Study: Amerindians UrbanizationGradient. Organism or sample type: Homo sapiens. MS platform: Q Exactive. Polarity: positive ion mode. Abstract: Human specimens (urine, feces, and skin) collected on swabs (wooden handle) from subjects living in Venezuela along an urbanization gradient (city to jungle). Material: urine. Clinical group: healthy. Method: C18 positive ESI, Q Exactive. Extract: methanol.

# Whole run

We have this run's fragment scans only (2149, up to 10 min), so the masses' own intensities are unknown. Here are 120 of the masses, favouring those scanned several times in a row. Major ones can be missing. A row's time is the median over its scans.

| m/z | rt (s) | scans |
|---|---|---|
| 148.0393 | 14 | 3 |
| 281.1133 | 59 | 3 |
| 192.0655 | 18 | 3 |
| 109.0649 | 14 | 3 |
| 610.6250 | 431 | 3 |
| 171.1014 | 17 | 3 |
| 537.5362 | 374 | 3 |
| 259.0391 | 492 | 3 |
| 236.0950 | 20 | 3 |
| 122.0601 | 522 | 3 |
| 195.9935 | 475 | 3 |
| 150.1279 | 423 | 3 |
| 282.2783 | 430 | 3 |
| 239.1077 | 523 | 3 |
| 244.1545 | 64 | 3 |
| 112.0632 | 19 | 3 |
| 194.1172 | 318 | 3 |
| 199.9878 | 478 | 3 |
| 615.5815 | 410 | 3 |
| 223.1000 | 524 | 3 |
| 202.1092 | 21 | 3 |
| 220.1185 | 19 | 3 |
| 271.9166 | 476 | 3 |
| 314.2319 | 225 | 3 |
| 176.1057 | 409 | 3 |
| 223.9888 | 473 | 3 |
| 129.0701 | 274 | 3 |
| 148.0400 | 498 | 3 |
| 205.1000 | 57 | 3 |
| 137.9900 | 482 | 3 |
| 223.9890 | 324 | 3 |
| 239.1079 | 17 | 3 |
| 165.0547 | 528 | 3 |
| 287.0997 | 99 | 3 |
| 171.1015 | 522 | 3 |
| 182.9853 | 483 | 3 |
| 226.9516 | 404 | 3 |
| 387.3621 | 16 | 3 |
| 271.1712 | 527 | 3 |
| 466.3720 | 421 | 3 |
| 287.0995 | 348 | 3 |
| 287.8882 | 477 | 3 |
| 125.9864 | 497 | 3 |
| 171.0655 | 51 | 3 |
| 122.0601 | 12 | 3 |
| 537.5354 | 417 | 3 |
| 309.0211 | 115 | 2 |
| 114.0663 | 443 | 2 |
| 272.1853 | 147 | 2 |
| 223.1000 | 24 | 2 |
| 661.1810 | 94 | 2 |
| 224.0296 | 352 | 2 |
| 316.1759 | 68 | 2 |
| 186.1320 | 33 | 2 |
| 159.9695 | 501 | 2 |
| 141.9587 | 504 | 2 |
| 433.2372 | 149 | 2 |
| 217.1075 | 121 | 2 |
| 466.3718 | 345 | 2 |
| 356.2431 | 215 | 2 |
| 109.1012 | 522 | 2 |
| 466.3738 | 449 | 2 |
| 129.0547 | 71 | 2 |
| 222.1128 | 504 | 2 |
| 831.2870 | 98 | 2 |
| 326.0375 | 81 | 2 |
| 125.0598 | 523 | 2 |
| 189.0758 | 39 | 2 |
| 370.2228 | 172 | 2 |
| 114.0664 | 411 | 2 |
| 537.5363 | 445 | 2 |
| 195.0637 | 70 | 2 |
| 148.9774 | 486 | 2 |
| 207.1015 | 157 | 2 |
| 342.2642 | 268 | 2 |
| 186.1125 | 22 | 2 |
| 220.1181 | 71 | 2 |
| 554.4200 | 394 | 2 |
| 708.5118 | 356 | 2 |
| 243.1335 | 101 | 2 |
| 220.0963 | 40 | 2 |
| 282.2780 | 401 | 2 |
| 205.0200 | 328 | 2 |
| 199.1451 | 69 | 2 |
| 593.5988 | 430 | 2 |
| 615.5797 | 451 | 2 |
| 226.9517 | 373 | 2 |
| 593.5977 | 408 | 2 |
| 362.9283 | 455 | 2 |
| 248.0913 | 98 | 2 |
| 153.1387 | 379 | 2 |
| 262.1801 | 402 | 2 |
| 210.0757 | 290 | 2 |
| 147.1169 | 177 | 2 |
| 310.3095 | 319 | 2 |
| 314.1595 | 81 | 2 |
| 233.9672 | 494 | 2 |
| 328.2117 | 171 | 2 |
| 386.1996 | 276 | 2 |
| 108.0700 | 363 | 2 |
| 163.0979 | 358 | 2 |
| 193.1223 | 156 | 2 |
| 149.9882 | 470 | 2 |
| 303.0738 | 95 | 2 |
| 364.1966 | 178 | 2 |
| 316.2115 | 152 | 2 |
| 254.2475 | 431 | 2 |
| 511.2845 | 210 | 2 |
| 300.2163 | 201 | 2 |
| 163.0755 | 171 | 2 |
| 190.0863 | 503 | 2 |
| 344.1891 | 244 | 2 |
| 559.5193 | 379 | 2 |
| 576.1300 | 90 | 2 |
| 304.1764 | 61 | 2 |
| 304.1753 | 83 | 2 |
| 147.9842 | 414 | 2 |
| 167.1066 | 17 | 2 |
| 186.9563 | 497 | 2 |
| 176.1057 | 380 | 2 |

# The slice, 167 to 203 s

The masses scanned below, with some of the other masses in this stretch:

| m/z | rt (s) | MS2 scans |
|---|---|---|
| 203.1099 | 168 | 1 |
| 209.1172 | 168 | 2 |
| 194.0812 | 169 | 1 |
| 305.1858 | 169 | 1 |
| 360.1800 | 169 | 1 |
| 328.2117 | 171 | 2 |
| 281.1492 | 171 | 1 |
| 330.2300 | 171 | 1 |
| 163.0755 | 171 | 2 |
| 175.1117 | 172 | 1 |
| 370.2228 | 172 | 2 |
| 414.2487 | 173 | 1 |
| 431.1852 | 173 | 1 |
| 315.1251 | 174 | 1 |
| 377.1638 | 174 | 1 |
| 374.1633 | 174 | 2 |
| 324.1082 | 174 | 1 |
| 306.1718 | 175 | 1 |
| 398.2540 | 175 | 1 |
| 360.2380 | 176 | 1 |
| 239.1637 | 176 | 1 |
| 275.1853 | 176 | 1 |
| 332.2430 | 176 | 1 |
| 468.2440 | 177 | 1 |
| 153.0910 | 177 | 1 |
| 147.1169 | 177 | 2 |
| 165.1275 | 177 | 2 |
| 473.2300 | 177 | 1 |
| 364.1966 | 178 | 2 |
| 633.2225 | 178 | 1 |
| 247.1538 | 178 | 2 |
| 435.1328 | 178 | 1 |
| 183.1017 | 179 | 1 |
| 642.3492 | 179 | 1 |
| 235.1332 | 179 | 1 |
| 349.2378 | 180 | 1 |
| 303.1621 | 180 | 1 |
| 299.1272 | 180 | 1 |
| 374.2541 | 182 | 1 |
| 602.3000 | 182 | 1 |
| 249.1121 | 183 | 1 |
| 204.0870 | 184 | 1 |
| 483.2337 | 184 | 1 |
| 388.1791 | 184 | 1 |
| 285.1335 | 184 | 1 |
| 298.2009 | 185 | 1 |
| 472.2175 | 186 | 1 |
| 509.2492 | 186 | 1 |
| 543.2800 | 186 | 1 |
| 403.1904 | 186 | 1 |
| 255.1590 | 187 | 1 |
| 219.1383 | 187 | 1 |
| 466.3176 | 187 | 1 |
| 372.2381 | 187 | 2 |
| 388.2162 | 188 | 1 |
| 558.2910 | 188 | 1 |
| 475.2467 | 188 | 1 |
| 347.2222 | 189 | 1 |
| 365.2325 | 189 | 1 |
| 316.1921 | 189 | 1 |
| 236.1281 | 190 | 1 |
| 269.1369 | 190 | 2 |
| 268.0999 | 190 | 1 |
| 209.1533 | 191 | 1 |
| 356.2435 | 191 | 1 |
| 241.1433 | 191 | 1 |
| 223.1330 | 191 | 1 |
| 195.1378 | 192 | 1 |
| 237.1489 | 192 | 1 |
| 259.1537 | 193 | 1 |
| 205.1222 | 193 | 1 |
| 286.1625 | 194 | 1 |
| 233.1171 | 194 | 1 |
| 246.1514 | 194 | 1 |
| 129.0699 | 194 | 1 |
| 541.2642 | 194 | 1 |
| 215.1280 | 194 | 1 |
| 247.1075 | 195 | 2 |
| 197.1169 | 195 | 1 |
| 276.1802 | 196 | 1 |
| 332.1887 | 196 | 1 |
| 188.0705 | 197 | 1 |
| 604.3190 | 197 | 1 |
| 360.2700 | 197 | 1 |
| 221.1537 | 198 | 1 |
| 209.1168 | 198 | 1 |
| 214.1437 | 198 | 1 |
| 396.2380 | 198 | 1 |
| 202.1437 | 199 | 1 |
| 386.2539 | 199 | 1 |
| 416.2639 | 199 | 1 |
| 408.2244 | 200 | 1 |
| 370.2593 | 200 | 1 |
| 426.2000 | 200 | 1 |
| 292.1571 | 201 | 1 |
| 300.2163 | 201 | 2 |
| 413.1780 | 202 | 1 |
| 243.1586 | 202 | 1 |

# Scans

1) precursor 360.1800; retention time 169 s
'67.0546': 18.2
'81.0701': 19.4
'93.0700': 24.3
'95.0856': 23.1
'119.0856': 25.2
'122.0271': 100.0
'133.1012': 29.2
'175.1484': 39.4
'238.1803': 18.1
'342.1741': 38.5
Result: Fragments with one fitting formula: 133.1012 C10H13+, 119.0856 C9H11+, 95.0856 C7H11+, 93.0700 C7H9+, 81.0701 C6H9+, 67.0546 C5H7+.

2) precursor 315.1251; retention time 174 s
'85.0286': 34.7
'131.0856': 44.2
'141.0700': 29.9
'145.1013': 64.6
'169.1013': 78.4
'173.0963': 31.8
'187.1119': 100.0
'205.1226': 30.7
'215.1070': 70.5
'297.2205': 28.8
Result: Fragments with one fitting formula: 169.1013 C13H13+, 145.1013 C11H13+, 141.0700 C11H9+, 131.0856 C10H11+, 85.0286 C4H5O2+. Tentative formulas, best first: C15H23O5S+ 0.31; C17H20N2O2P+ 0.09.

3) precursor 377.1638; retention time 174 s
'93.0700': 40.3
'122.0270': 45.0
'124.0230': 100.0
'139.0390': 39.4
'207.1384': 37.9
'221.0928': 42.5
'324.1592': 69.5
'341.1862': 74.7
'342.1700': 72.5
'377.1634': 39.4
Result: Precursor loses HCl to 341.1862. Fragments with one fitting formula: 93.0700 C7H9+.

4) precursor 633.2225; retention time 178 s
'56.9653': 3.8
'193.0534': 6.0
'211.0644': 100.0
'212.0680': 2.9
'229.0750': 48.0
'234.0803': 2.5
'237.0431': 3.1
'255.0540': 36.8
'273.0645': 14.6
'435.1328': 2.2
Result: Tentative formulas, best first: C28H43O12P2+ 0.23.

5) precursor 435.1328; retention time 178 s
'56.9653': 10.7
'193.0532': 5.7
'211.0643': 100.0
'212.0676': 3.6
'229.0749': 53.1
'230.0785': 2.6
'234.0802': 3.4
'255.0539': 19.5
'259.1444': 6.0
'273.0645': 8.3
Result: Tentative formulas, best first: C19H23N4O6S+ 0.34.

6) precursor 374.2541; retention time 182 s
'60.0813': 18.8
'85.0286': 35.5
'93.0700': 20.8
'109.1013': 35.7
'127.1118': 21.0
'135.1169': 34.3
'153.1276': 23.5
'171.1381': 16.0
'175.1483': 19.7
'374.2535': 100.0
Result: acylcarnitine; CAR 12:1;O2; C19H35NO6; [M+H]+. The places of the oxygens and of any double bond are not determined.
Peaks: 374.2535: precursor | 175.1483: C13H19+ | 171.1381: C10H19O2+ | 153.1276: C10H17O+ | 135.1169: C10H15+ | 127.1118: C8H15O+ | 109.1013: C8H13+ | 93.0700: C7H9+ | 85.0286: C4H5O2+ | 60.0813: C3H10N+

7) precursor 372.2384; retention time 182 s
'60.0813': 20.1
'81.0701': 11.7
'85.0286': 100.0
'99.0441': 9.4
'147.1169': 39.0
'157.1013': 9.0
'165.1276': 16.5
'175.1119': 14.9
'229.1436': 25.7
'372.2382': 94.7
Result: CAR 12:2;O2, C19H33NO6, [M+H]+; acylcarnitine by its class-specific fragments.
Peaks: 372.2382: precursor | 229.1436: C12H21O4+ | 175.1119: C12H15O+ | 165.1276: C11H17O+ | 157.1013: C12H13+ | 147.1169: C11H15+ | 99.0441: C5H7O2+ | 85.0286: C4H5O2+ | 81.0701: C6H9+ | 60.0813: C3H10N+

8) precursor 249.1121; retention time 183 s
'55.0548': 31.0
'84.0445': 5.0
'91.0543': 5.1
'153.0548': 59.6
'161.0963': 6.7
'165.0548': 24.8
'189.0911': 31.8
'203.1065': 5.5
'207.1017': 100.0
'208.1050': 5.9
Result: The ion is C14H17O4+.
Peaks: 207.1017: C12H15O3+ (loss of C2H2O) | 203.1065: C13H15O2+ (loss of CH2O2) | 189.0911: C12H13O2+ (loss of C2H4O2) | 165.0548: C9H9O3+ (loss of C5H8O) | 161.0963: C11H13O+ (loss of C3H4O3) | 153.0548: C8H9O3+ (loss of C6H8O) | 91.0543: C7H7+ | 55.0548: C4H7+

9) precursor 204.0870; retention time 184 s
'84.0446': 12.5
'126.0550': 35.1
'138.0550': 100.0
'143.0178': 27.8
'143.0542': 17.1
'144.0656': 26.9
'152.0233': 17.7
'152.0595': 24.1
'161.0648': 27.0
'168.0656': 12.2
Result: The ion is C8H14NO5+.
Peaks: 168.0656: C8H10NO3+ (loss of 2 H2O) | 144.0656: C6H10NO3+ (loss of C2H4O2) | 138.0550: C7H8NO2+ | 126.0550: C6H8NO2+ (loss of C2H6O3) | 84.0446: C4H6NO+
Chance of each structure: N-acetylglucosamine, CC(=O)NC1C(O)OC(CO)C(O)C1O as [M+H-H2O]+: 0.26 | N-Acetyl-D-Mannosamine, CC(=O)NC(C=O)C(O)C(O)C(O)CO as [M+H-H2O]+: 0.17 | CC(=O)NC1C(O)C(O)OC(CO)C1O as [M+H-H2O]+: 0.05 | 2-Acetamidoglucal, CC(=O)NC1=COC(CO)C(O)C1O as [M+H]+: 0.03 | something else: 0.49

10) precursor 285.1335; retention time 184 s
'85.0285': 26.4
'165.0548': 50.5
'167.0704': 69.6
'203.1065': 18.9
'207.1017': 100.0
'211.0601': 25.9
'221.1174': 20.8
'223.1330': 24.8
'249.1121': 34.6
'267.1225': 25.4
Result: C14H21O6+; most likely C14H20O6 as [M+H]+. No structure assigned.
Peaks: 267.1225: C14H19O5+ (loss of H2O) | 249.1121: C14H17O4+ (loss of 2 H2O) | 223.1330: C13H19O3+ (loss of CH2O3) | 221.1174: C13H17O3+ (loss of CH2O2 + H2O) | 211.0601: C10H11O5+ (loss of C4H10O) | 207.1017: C12H15O3+ (loss of C2H6O3) | 203.1065: C13H15O2+ | 167.0704: C9H11O3+ | 165.0548: C9H9O3+ | 85.0285: C4H5O2+
Chance of each structure for C14H20O6 [M+H]+: Cc1c(CCCC(C)O)oc(CCC(=O)O)c1C(=O)O: 0.21 | something else: 0.79

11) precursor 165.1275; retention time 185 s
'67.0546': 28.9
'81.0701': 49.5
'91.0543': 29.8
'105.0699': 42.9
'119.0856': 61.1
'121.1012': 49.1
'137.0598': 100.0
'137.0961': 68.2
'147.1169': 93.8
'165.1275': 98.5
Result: The ion is C11H17O+.
Peaks: 165.1275: precursor | 147.1169: C11H15+ (loss of H2O) | 137.0961: C9H13O+ (loss of C2H4) | 121.1012: C9H13+ (loss of C2H4O) | 119.0856: C9H11+ (loss of C2H6O) | 105.0699: C8H9+ (loss of C3H8O) | 91.0543: C7H7+ (loss of C4H10O) | 81.0701: C6H9+ (loss of C5H8O) | 67.0546: C5H7+ (loss of C6H10O)

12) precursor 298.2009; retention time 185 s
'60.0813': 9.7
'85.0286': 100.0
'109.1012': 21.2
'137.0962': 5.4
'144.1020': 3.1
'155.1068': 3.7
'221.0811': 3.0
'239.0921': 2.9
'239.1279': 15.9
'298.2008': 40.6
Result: Lipid: CAR 9:2 (C16H27NO4, [M+H]+).
Peaks: 298.2008: precursor | 239.1279: C13H19O4+ (loss of C3H9N) | 137.0962: C9H13O+ | 109.1012: C8H13+ | 85.0286: C4H5O2+ | 60.0813: C3H10N+

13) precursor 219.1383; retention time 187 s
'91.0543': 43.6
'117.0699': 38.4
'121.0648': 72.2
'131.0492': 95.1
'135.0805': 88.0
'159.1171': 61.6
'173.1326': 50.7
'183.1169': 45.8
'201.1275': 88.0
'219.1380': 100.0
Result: The ion is C14H19O2+.
Peaks: 219.1380: precursor | 201.1275: C14H17O+ (loss of H2O) | 183.1169: C14H15+ (loss of 2 H2O) | 173.1326: C13H17+ (loss of CH2O2) | 159.1171: C12H15+ (loss of C2H4O2) | 135.0805: C9H11O+ (loss of C5H8O) | 131.0492: C9H7O+ (loss of C5H12O) | 121.0648: C8H9O+ (loss of C6H10O) | 117.0699: C9H9+ | 91.0543: C7H7+

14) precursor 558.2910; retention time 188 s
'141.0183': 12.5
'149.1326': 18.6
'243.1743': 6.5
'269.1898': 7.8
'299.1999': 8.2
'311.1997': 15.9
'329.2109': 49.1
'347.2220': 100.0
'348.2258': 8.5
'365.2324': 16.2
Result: C27H44NO11+; most likely C27H40O11 as [M+NH4]+. No structure assigned. Class: Steroids and steroid derivatives.
Peaks: 365.2324: C21H33O5+ | 347.2220: C21H31O4+ | 329.2109: C21H29O3+ | 299.1999: C20H27O2+ | 269.1898: C19H25O+ | 243.1743: C17H23O+ | 149.1326: C11H17+ | 141.0183: C6H5O4+
Chance of each structure for C27H40O11 [M+NH4]+: CC12CCC(OC3OC(C(=O)O)C(O)C(O)C3O)CC1CCC1C2C(=O)CC2(C)C1CCC2(O)C(=O)CO: 0.30 | CC12CCC(O)CC1CCC1C2C(=O)CC2(C)C1CCC2(O)C(=O)COC1OC(C(=O)O)C(O)C(O)C1O: 0.19 | something else: 0.51

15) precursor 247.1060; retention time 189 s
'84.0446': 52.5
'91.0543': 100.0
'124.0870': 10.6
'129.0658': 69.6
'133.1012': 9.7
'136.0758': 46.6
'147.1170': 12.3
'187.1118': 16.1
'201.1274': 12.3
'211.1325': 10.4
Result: C13H15N2O3+; most likely C13H14N2O3 as [M+H]+. No structure assigned. Class: Carboxylic acids and derivatives.
Peaks: 147.1170: C11H15+ (loss of C2N2O3) | 136.0758: C8H10NO+ | 133.1012: C10H13+ | 129.0658: C5H9N2O2+ | 91.0543: C7H7+ | 84.0446: C4H6NO+
Chance of each structure: Antineoplaston A10, O=C1CCC(NC(=O)Cc2ccccc2)C(=O)N1 as [M+H]+: 0.41 | Phenylacetylglutamine, NC(=O)CCC(NC(=O)Cc1ccccc1)C(=O)O as [M+H-H2O]+: 0.39 | something else: 0.20

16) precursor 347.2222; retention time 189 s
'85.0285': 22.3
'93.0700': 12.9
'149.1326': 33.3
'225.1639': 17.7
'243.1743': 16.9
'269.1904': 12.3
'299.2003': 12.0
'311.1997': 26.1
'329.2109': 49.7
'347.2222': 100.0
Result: The ion is C21H31O4+. Class: Steroids and steroid derivatives.
Peaks: 347.2222: precursor | 329.2109: C21H29O3+ (loss of H2O) | 311.1997: C21H27O2+ (loss of 2 H2O) | 299.2003: C20H27O2+ (loss of CH4O2) | 269.1904: C19H25O+ (loss of C2H6O3) | 243.1743: C17H23O+ | 225.1639: C17H21+ | 149.1326: C11H17+ | 93.0700: C7H9+ | 85.0285: C4H5O2+

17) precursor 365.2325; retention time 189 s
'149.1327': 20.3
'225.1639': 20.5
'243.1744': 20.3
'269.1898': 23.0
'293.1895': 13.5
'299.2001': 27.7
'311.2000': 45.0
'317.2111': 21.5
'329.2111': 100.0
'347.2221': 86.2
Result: The ion is C21H33O5+. Class: Steroids and steroid derivatives.
Peaks: 347.2221: C21H31O4+ (loss of H2O) | 329.2111: C21H29O3+ (loss of 2 H2O) | 317.2111: C20H29O3+ (loss of CH4O2) | 311.2000: C21H27O2+ (loss of 3 H2O) | 299.2001: C20H27O2+ | 293.1895: C21H25O+ | 269.1898: C19H25O+ | 243.1744: C17H23O+ | 149.1327: C11H17+

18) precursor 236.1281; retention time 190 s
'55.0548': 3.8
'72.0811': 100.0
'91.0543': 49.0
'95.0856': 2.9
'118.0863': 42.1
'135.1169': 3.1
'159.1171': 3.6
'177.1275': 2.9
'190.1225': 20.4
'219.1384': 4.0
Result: C13H17NO3, [M+H]+, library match (level 2). SMILES CC(C)C(NC(=O)Cc1ccccc1)C(=O)O.
Peaks: 190.1225: C12H16NO+ (loss of CH2O2) | 118.0863: C5H12NO2+ (*NC(C(=O)O)C(C)C) | 91.0543: C7H7+ benzyl/tropylium | 72.0811: C4H10N+ valine immonium | 55.0548: C4H7+

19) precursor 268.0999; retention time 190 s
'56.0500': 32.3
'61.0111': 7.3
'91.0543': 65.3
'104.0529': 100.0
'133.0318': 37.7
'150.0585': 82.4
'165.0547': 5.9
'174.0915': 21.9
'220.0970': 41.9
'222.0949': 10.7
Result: C13H17NO3S, [M+H]+, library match (level 2). SMILES CSCCC(NC(=O)Cc1ccccc1)C(=O)O.
Peaks: 222.0949: C12H16NOS+ (loss of CH2O2) | 220.0970: C12H14NO3+ (loss of CH4S) | 174.0915: C11H12NO+ (loss of C2H6O2S) | 150.0585: C5H12NO2S+ (*NC(CCSC)C(=O)O) | 133.0318: C5H9O2S+ (*C(CCSC)C(=O)O) | 104.0529: C4H10NS+ | 91.0543: C7H7+ benzyl/tropylium | 61.0111: C2H5S+ | 56.0500: C3H6N+

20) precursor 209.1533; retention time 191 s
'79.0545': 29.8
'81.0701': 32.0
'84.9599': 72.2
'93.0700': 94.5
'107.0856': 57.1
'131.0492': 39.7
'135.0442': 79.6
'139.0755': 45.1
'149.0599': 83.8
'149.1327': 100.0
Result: The ion is C13H21O2+.
Peaks: 149.1327: C11H17+ (loss of C2H4O2) | 139.0755: C8H11O2+ (loss of C5H10) | 107.0856: C8H11+ | 93.0700: C7H9+ | 81.0701: C6H9+ | 79.0545: C6H7+

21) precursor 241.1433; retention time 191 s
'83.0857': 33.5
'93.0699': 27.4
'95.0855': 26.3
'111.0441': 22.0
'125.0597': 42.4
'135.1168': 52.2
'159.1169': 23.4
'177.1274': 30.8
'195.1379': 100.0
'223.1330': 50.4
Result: C13H21O4+; most likely C13H20O4 as [M+H]+. No structure assigned.
Peaks: 223.1330: C13H19O3+ (loss of H2O) | 195.1379: C12H19O2+ (loss of CH2O2) | 177.1274: C12H17O+ (loss of CH2O2 + H2O) | 159.1169: C12H15+ | 135.1168: C10H15+ | 125.0597: C7H9O2+ | 111.0441: C6H7O2+ | 95.0855: C7H11+ | 93.0699: C7H9+ | 83.0857: C6H11+

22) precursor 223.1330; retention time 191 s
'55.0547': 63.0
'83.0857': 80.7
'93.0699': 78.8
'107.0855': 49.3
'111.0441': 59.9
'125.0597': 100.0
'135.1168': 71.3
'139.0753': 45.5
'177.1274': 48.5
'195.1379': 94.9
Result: Comes out with scan 21, and the two masses fit one molecule, C13H20O4, as [M+H]+ there and [M+H-H2O]+ here. So this ion is probably C13H19O3+.
Peaks: 195.1379: C12H19O2+ (loss of CO) | 177.1274: C12H17O+ (loss of CH2O2) | 139.0753: C8H11O2+ (loss of C5H8O) | 135.1168: C10H15+ (loss of C3H4O3) | 125.0597: C7H9O2+ (loss of C6H10O) | 111.0441: C6H7O2+ | 107.0855: C8H11+ | 93.0699: C7H9+ | 83.0857: C6H11+ | 55.0547: C4H7+

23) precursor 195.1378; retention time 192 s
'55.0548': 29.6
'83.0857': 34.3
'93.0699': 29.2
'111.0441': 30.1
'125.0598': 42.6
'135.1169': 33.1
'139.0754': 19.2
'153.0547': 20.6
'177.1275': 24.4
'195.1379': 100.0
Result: The ion is C12H19O2+.
Peaks: 195.1379: precursor | 177.1275: C12H17O+ (loss of H2O) | 139.0754: C8H11O2+ (loss of C4H8) | 135.1169: C10H15+ (loss of C2H4O2) | 125.0598: C7H9O2+ (loss of C5H10) | 111.0441: C6H7O2+ (loss of C6H12) | 93.0699: C7H9+ | 83.0857: C6H11+ | 55.0548: C4H7+

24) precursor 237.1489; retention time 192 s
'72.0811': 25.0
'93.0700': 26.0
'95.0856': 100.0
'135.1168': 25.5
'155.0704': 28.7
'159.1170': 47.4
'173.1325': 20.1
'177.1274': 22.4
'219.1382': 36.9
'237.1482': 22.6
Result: The ion is C14H21O3+.
Peaks: 237.1482: precursor | 219.1382: C14H19O2+ (loss of H2O) | 177.1274: C12H17O+ (loss of C2H4O2) | 173.1325: C13H17+ (loss of CH2O2 + H2O) | 159.1170: C12H15+ (loss of C2H6O3) | 155.0704: C8H11O3+ (loss of C6H10) | 135.1168: C10H15+ | 95.0856: C7H11+ | 93.0700: C7H9+

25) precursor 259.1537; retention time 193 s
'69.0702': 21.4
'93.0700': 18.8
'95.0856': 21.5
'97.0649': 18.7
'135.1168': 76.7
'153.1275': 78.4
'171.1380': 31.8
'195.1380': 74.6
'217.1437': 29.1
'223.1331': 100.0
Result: C13H23O5+; most likely C13H22O5 as [M+H]+. No structure assigned.
Peaks: 223.1331: C13H19O3+ (loss of 2 H2O) | 217.1437: C11H21O4+ (loss of C2H2O) | 195.1380: C12H19O2+ (loss of CH2O2 + H2O) | 171.1380: C10H19O2+ (loss of C3H4O3) | 153.1275: C10H17O+ | 135.1168: C10H15+ | 97.0649: C6H9O+ | 95.0856: C7H11+ | 93.0700: C7H9+ | 69.0702: C5H9+
Chance of each structure for C13H22O5 [M+H]+: 3-oxotridecanedioic acid, O=C(O)CCCCCCCCCC(=O)CC(=O)O (in silico): 0.09 | 2-oxotridecanedioic acid, O=C(O)CCCCCCCCCCC(=O)C(=O)O: 0.05 | something else: 0.86

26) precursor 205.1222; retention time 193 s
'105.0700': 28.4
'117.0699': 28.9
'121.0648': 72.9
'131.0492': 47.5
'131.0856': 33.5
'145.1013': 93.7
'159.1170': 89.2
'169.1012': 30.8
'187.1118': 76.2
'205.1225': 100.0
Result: Comes out with scan 21, and the two masses fit one molecule, C13H20O4, as [M+H]+ there and [M+H-2H2O]+ here. So this ion is probably C13H17O2+.
Peaks: 205.1225: precursor | 187.1118: C13H15O+ (loss of H2O) | 169.1012: C13H13+ (loss of 2 H2O) | 159.1170: C12H15+ (loss of CH2O2) | 145.1013: C11H13+ (loss of C2H4O2) | 131.0856: C10H11+ (loss of C3H6O2) | 131.0492: C9H7O+ (loss of C4H10O) | 121.0648: C8H9O+ (loss of C5H8O) | 117.0699: C9H9+ (loss of C4H8O2) | 105.0700: C8H9+

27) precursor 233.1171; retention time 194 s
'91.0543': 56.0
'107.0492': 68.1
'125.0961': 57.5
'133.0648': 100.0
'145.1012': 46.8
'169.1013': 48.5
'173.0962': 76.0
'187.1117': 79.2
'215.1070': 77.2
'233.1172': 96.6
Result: The ion is C14H17O3+.
Peaks: 233.1172: precursor | 215.1070: C14H15O2+ (loss of H2O) | 187.1117: C13H15O+ (loss of CH2O2) | 173.0962: C12H13O+ (loss of C2H4O2) | 169.1013: C13H13+ (loss of CH2O2 + H2O) | 145.1012: C11H13+ (loss of C3H4O3) | 133.0648: C9H9O+ | 125.0961: C8H13O+ | 107.0492: C7H7O+ | 91.0543: C7H7+

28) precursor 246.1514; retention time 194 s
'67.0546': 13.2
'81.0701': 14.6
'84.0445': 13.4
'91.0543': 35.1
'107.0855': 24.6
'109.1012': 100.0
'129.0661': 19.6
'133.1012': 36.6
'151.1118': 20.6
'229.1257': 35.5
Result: The ion is C12H24NO2S+.
Peaks: 229.1257: C12H21O2S+ (loss of NH3) | 151.1118: C10H15O+ | 133.1012: C10H13+ | 109.1012: C8H13+ | 107.0855: C8H11+ | 91.0543: C7H7+ | 84.0445: C4H6NO+ | 81.0701: C6H9+ | 67.0546: C5H7+

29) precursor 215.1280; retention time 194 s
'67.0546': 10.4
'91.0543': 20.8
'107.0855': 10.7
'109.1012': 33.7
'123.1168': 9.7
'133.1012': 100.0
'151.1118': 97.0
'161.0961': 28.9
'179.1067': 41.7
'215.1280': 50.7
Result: A weak lead: FA 11:2;O2, C11H18O4, [M+H]+.
Peaks: 215.1280: precursor | 179.1067: C11H15O2+ (loss of 2 H2O) | 161.0961: C11H13O+ (loss of 3 H2O) | 151.1118: C10H15O+ (loss of CH2O2 + H2O) | 133.1012: C10H13+ | 123.1168: C9H15+ (loss of C2H4O4) | 109.1012: C8H13+ | 107.0855: C8H11+ | 91.0543: C7H7+ | 67.0546: C5H7+

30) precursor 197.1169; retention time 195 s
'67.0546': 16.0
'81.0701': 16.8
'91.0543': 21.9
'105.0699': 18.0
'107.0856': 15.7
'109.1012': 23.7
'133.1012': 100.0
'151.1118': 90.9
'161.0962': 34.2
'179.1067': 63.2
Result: Comes out with scan 29, and the two masses fit one molecule, C11H18O4, as [M+H]+ there and [M+H-H2O]+ here. The ion is then C11H17O3+.
Peaks: 179.1067: C11H15O2+ (loss of H2O) | 161.0962: C11H13O+ (loss of 2 H2O) | 151.1118: C10H15O+ (loss of CH2O2) | 133.1012: C10H13+ (loss of CH2O2 + H2O) | 109.1012: C8H13+ (loss of C3H4O3) | 107.0856: C8H11+ (loss of C3H6O3) | 105.0699: C8H9+ (loss of C3H8O3) | 91.0543: C7H7+ | 81.0701: C6H9+ | 67.0546: C5H7+

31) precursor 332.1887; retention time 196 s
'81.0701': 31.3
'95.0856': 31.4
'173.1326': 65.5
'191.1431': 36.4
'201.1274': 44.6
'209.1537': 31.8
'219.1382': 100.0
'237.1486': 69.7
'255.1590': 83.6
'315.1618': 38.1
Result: The ion is C16H30NO4S+.
Peaks: 315.1618: C16H27O4S+ (loss of NH3) | 255.1590: C14H23O4+ (loss of C2H7NS) | 237.1486: C14H21O3+ | 219.1382: C14H19O2+ | 209.1537: C13H21O2+ | 201.1274: C14H17O+ | 191.1431: C13H19O+ | 173.1326: C13H17+ | 95.0856: C7H11+ | 81.0701: C6H9+

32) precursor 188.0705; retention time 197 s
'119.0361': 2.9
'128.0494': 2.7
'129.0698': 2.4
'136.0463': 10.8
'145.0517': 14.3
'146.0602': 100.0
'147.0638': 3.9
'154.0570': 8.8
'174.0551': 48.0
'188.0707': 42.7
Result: The ion is C11H10NO2+.
Peaks: 188.0707: precursor | 174.0551: C10H8NO2+ (loss of CH2) | 146.0602: C9H8NO+ (loss of C2H2O) | 145.0517: C9H7NO+•

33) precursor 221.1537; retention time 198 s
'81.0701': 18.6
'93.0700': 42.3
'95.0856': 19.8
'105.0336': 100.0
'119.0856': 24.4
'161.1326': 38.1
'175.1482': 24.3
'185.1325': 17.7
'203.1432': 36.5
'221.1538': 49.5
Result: The ion is C14H21O2+.
Peaks: 221.1538: precursor | 203.1432: C14H19O+ (loss of H2O) | 185.1325: C14H17+ (loss of 2 H2O) | 175.1482: C13H19+ (loss of CH2O2) | 161.1326: C12H17+ (loss of C2H4O2) | 119.0856: C9H11+ | 105.0336: C7H5O+ | 95.0856: C7H11+ | 93.0700: C7H9+ | 81.0701: C6H9+

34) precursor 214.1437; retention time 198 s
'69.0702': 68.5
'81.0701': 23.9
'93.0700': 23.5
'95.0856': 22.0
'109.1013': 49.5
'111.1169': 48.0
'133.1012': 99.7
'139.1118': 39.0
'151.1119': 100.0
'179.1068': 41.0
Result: The ion is C11H20NO3+. Class: Carboxylic acids and derivatives.
Peaks: 179.1068: C11H15O2+ (loss of H2O + NH3) | 151.1119: C10H15O+ (loss of CH5NO2) | 139.1118: C9H15O+ (loss of C2H5NO2) | 133.1012: C10H13+ | 111.1169: C8H15+ | 109.1013: C8H13+ | 95.0856: C7H11+ | 93.0700: C7H9+ | 81.0701: C6H9+ | 69.0702: C5H9+

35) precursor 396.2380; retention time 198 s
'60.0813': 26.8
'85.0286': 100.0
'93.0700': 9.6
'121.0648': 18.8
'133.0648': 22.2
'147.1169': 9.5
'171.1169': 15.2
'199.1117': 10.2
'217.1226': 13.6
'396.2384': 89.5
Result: CAR 14:4;O2, C21H33NO6, [M+H]+; acylcarnitine by its class-specific fragments.
Peaks: 396.2384: precursor | 217.1226: C14H17O2+ | 199.1117: C14H15O+ | 171.1169: C13H15+ | 147.1169: C11H15+ | 133.0648: C9H9O+ | 121.0648: C8H9O+ | 93.0700: C7H9+ | 85.0286: C4H5O2+ | 60.0813: C3H10N+

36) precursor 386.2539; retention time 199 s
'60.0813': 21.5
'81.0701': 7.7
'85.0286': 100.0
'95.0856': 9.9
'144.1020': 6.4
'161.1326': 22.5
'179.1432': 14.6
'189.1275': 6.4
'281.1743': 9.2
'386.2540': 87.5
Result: Lipid: CAR 13:2;O2 (C20H35NO6, [M+H]+).
Peaks: 386.2540: precursor | 281.1743: C16H25O4+ | 189.1275: C13H17O+ | 179.1432: C12H19O+ | 161.1326: C12H17+ | 144.1020: C7H14NO2+ | 95.0856: C7H11+ | 85.0286: C4H5O2+ | 81.0701: C6H9+ | 60.0813: C3H10N+

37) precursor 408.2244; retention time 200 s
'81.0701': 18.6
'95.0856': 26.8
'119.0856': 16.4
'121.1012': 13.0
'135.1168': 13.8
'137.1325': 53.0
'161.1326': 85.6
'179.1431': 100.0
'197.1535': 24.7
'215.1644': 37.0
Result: C18H34NO9+; most likely C18H30O9 as [M+NH4]+. No structure assigned.
Peaks: 215.1644: C12H23O3+ | 197.1535: C12H21O2+ | 179.1431: C12H19O+ | 161.1326: C12H17+ | 137.1325: C10H17+ | 135.1168: C10H15+ | 121.1012: C9H13+ | 119.0856: C9H11+ | 95.0856: C7H11+ | 81.0701: C6H9+

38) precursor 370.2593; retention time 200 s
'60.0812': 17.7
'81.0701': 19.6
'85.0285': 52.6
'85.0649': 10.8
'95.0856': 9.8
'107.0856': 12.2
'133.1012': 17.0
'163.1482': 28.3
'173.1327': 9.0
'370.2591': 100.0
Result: Lipid: CAR 13:2;O (C20H35NO5, [M+H]+). The places of the oxygens and of any double bond are not determined.
Peaks: 370.2591: precursor | 173.1327: C13H17+ | 163.1482: C12H19+ | 133.1012: C10H13+ | 107.0856: C8H11+ | 95.0856: C7H11+ | 85.0649: C5H9O+ | 85.0285: C4H5O2+ | 81.0701: C6H9+ | 60.0812: C3H10N+

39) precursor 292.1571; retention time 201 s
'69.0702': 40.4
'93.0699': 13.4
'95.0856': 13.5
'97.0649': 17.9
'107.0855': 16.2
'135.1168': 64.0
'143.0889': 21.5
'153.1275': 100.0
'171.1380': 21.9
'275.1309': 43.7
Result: C13H26NO4S+; most likely C13H25NO4S as [M+H]+. No structure assigned. Class: Carboxylic acids and derivatives.
Peaks: 275.1309: C13H23O4S+ (loss of NH3) | 171.1380: C10H19O2+ | 153.1275: C10H17O+ | 143.0889: C8H15S+ | 135.1168: C10H15+ | 107.0855: C8H11+ | 97.0649: C6H9O+ | 95.0856: C7H11+ | 93.0699: C7H9+ | 69.0702: C5H9+
Chance of each structure for C13H25NO4S [M+H]+: CCCCCCCC(CC(=O)O)SCC(N)C(=O)O (in silico): 0.17 | something else: 0.83

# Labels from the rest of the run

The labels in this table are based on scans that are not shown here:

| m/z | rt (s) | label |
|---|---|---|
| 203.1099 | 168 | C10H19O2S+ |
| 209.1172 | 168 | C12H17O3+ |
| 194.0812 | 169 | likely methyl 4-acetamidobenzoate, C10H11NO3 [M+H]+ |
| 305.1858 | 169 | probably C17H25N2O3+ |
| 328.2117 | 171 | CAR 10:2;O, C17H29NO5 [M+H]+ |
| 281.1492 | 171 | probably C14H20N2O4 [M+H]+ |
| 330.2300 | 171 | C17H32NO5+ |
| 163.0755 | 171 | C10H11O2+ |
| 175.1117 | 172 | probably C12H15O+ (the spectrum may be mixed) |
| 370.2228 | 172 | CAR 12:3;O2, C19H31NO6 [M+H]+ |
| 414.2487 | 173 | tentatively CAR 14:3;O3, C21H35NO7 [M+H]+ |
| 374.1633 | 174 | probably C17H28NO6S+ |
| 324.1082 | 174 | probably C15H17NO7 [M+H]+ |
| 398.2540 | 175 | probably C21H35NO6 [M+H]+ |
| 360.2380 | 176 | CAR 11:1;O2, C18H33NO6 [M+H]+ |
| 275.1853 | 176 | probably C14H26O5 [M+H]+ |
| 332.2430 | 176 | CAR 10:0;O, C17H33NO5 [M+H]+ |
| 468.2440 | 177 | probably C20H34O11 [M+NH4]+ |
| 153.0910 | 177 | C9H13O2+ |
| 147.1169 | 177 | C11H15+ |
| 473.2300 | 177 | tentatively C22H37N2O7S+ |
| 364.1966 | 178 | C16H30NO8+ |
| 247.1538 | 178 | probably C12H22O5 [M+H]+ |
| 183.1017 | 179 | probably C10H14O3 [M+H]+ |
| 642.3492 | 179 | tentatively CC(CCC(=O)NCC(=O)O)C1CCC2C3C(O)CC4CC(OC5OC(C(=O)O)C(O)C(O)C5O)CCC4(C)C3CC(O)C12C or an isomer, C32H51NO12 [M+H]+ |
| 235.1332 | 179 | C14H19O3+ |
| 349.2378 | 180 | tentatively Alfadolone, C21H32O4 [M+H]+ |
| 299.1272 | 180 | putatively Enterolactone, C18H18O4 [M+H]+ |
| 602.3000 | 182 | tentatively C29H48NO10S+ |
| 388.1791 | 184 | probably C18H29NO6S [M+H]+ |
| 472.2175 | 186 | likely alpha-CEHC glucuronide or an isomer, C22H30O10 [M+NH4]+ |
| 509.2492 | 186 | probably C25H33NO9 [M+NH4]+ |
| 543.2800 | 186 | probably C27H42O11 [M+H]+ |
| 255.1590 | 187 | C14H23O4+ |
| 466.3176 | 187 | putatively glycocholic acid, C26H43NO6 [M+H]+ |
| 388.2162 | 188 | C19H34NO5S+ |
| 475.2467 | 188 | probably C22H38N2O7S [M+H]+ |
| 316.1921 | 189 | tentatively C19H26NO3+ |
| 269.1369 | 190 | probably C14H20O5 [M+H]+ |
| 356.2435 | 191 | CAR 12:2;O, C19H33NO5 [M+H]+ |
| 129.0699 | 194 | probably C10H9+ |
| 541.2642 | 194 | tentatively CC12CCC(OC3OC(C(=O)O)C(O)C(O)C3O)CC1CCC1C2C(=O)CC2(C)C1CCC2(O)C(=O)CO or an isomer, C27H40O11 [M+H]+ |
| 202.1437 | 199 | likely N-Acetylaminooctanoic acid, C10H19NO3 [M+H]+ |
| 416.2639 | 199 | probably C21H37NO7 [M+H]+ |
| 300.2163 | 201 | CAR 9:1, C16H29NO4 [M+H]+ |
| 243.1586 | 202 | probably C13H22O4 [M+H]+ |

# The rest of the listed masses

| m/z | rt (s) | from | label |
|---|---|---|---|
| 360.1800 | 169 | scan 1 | unknown |
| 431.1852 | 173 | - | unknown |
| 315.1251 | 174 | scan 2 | unknown |
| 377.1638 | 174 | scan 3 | unknown |
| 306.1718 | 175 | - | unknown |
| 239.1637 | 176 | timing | probably [M+H-2H2O]+ of the molecule that gives 275.1853 (C14H26O5) |
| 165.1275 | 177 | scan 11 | C11H17O+ |
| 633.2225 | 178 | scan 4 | unknown |
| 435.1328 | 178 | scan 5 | unknown |
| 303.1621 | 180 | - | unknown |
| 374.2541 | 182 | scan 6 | CAR 12:1;O2, C19H35NO6 [M+H]+ |
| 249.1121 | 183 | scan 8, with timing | probably [M+H-2H2O]+ of the molecule that gives 285.1335 (C14H20O6) |
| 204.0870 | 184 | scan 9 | C8H14NO5+ |
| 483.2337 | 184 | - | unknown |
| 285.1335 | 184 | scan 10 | probably C14H20O6 [M+H]+ |
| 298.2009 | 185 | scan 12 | CAR 9:2, C16H27NO4 [M+H]+ |
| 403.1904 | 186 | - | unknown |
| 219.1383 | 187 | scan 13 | C14H19O2+ |
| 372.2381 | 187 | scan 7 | CAR 12:2;O2, C19H33NO6 [M+H]+ |
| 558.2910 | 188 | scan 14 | probably C27H40O11 [M+NH4]+ |
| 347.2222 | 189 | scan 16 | C21H31O4+ |
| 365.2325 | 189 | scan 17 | C21H33O5+ |
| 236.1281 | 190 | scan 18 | putatively CC(C)C(NC(=O)Cc1ccccc1)C(=O)O, C13H17NO3 [M+H]+ |
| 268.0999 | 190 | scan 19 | putatively CSCCC(NC(=O)Cc1ccccc1)C(=O)O, C13H17NO3S [M+H]+ |
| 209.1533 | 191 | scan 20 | C13H21O2+ |
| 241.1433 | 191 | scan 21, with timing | probably [M+H-H2O]+ of the molecule that gives 259.1537 (C13H22O5) |
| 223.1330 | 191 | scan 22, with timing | probably [M+H-2H2O]+ of the molecule that gives 259.1537 (C13H22O5) |
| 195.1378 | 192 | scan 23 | C12H19O2+ |
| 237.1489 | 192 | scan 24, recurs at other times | C14H21O3+ (perhaps background, or a peak's tail) |
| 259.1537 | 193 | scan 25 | probably C13H22O5 [M+H]+ |
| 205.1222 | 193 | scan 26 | C13H17O2+ |
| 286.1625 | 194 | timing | probably [M+NH4]+ of the molecule that gives 269.1369 (C14H20O5) |
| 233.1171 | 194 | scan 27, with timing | probably [M+H-2H2O]+ of the molecule that gives 269.1369 (C14H20O5) |
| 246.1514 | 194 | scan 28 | C12H24NO2S+ |
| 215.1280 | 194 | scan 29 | tentatively FA 11:2;O2, C11H18O4 [M+H]+ |
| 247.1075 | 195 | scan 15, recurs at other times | probably C13H14N2O3 [M+H]+ (perhaps background, or a peak's tail) |
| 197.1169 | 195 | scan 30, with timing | probably [M+H-H2O]+ of the molecule that gives 215.1280 (tentatively FA 11:2;O2) |
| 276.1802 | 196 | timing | probably [M+NH4]+ of the molecule that gives 259.1537 (C13H22O5) |
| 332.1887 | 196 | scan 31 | C16H30NO4S+ |
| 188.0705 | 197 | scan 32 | C11H10NO2+ |
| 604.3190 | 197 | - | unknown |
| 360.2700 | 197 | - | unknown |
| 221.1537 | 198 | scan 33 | C14H21O2+ |
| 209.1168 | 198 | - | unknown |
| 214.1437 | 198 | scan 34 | C11H20NO3+ |
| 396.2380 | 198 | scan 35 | CAR 14:4;O2, C21H33NO6 [M+H]+ |
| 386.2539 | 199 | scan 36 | CAR 13:2;O2, C20H35NO6 [M+H]+ |
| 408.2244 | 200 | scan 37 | probably C18H30O9 [M+NH4]+ |
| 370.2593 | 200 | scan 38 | CAR 13:2;O, C20H35NO5 [M+H]+ |
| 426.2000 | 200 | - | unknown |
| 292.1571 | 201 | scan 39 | probably C13H25NO4S [M+H]+ |
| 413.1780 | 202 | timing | probably [M+Na]+ of the molecule that gives 408.2244 (C18H30O9) |

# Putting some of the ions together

- At 176 s, 2 masses probably come from one molecule, C14H26O5: 275.1853 [M+H]+ and 239.1637 [M+H-2H2O]+.
- At 184 s, 2 masses probably come from one molecule, C14H20O6: 285.1335 [M+H]+ and 249.1121 [M+H-2H2O]+.
- At 190 s, 3 masses probably come from one molecule, C14H20O5: 269.1369 [M+H]+, 286.1625 [M+NH4]+ and 233.1171 [M+H-2H2O]+.
- At 193 s, 4 masses probably come from one molecule, C13H22O5: 259.1537 [M+H]+, 276.1802 [M+NH4]+, 241.1433 [M+H-H2O]+ and 223.1330 [M+H-2H2O]+.
- At 194 s, 2 masses probably come from one molecule, tentatively FA 11:2;O2 (C11H18O4): 215.1280 [M+H]+ and 197.1169 [M+H-H2O]+.
- At 200 s, 2 masses probably come from one molecule, C18H30O9: 408.2244 [M+NH4]+ and 413.1780 [M+Na]+.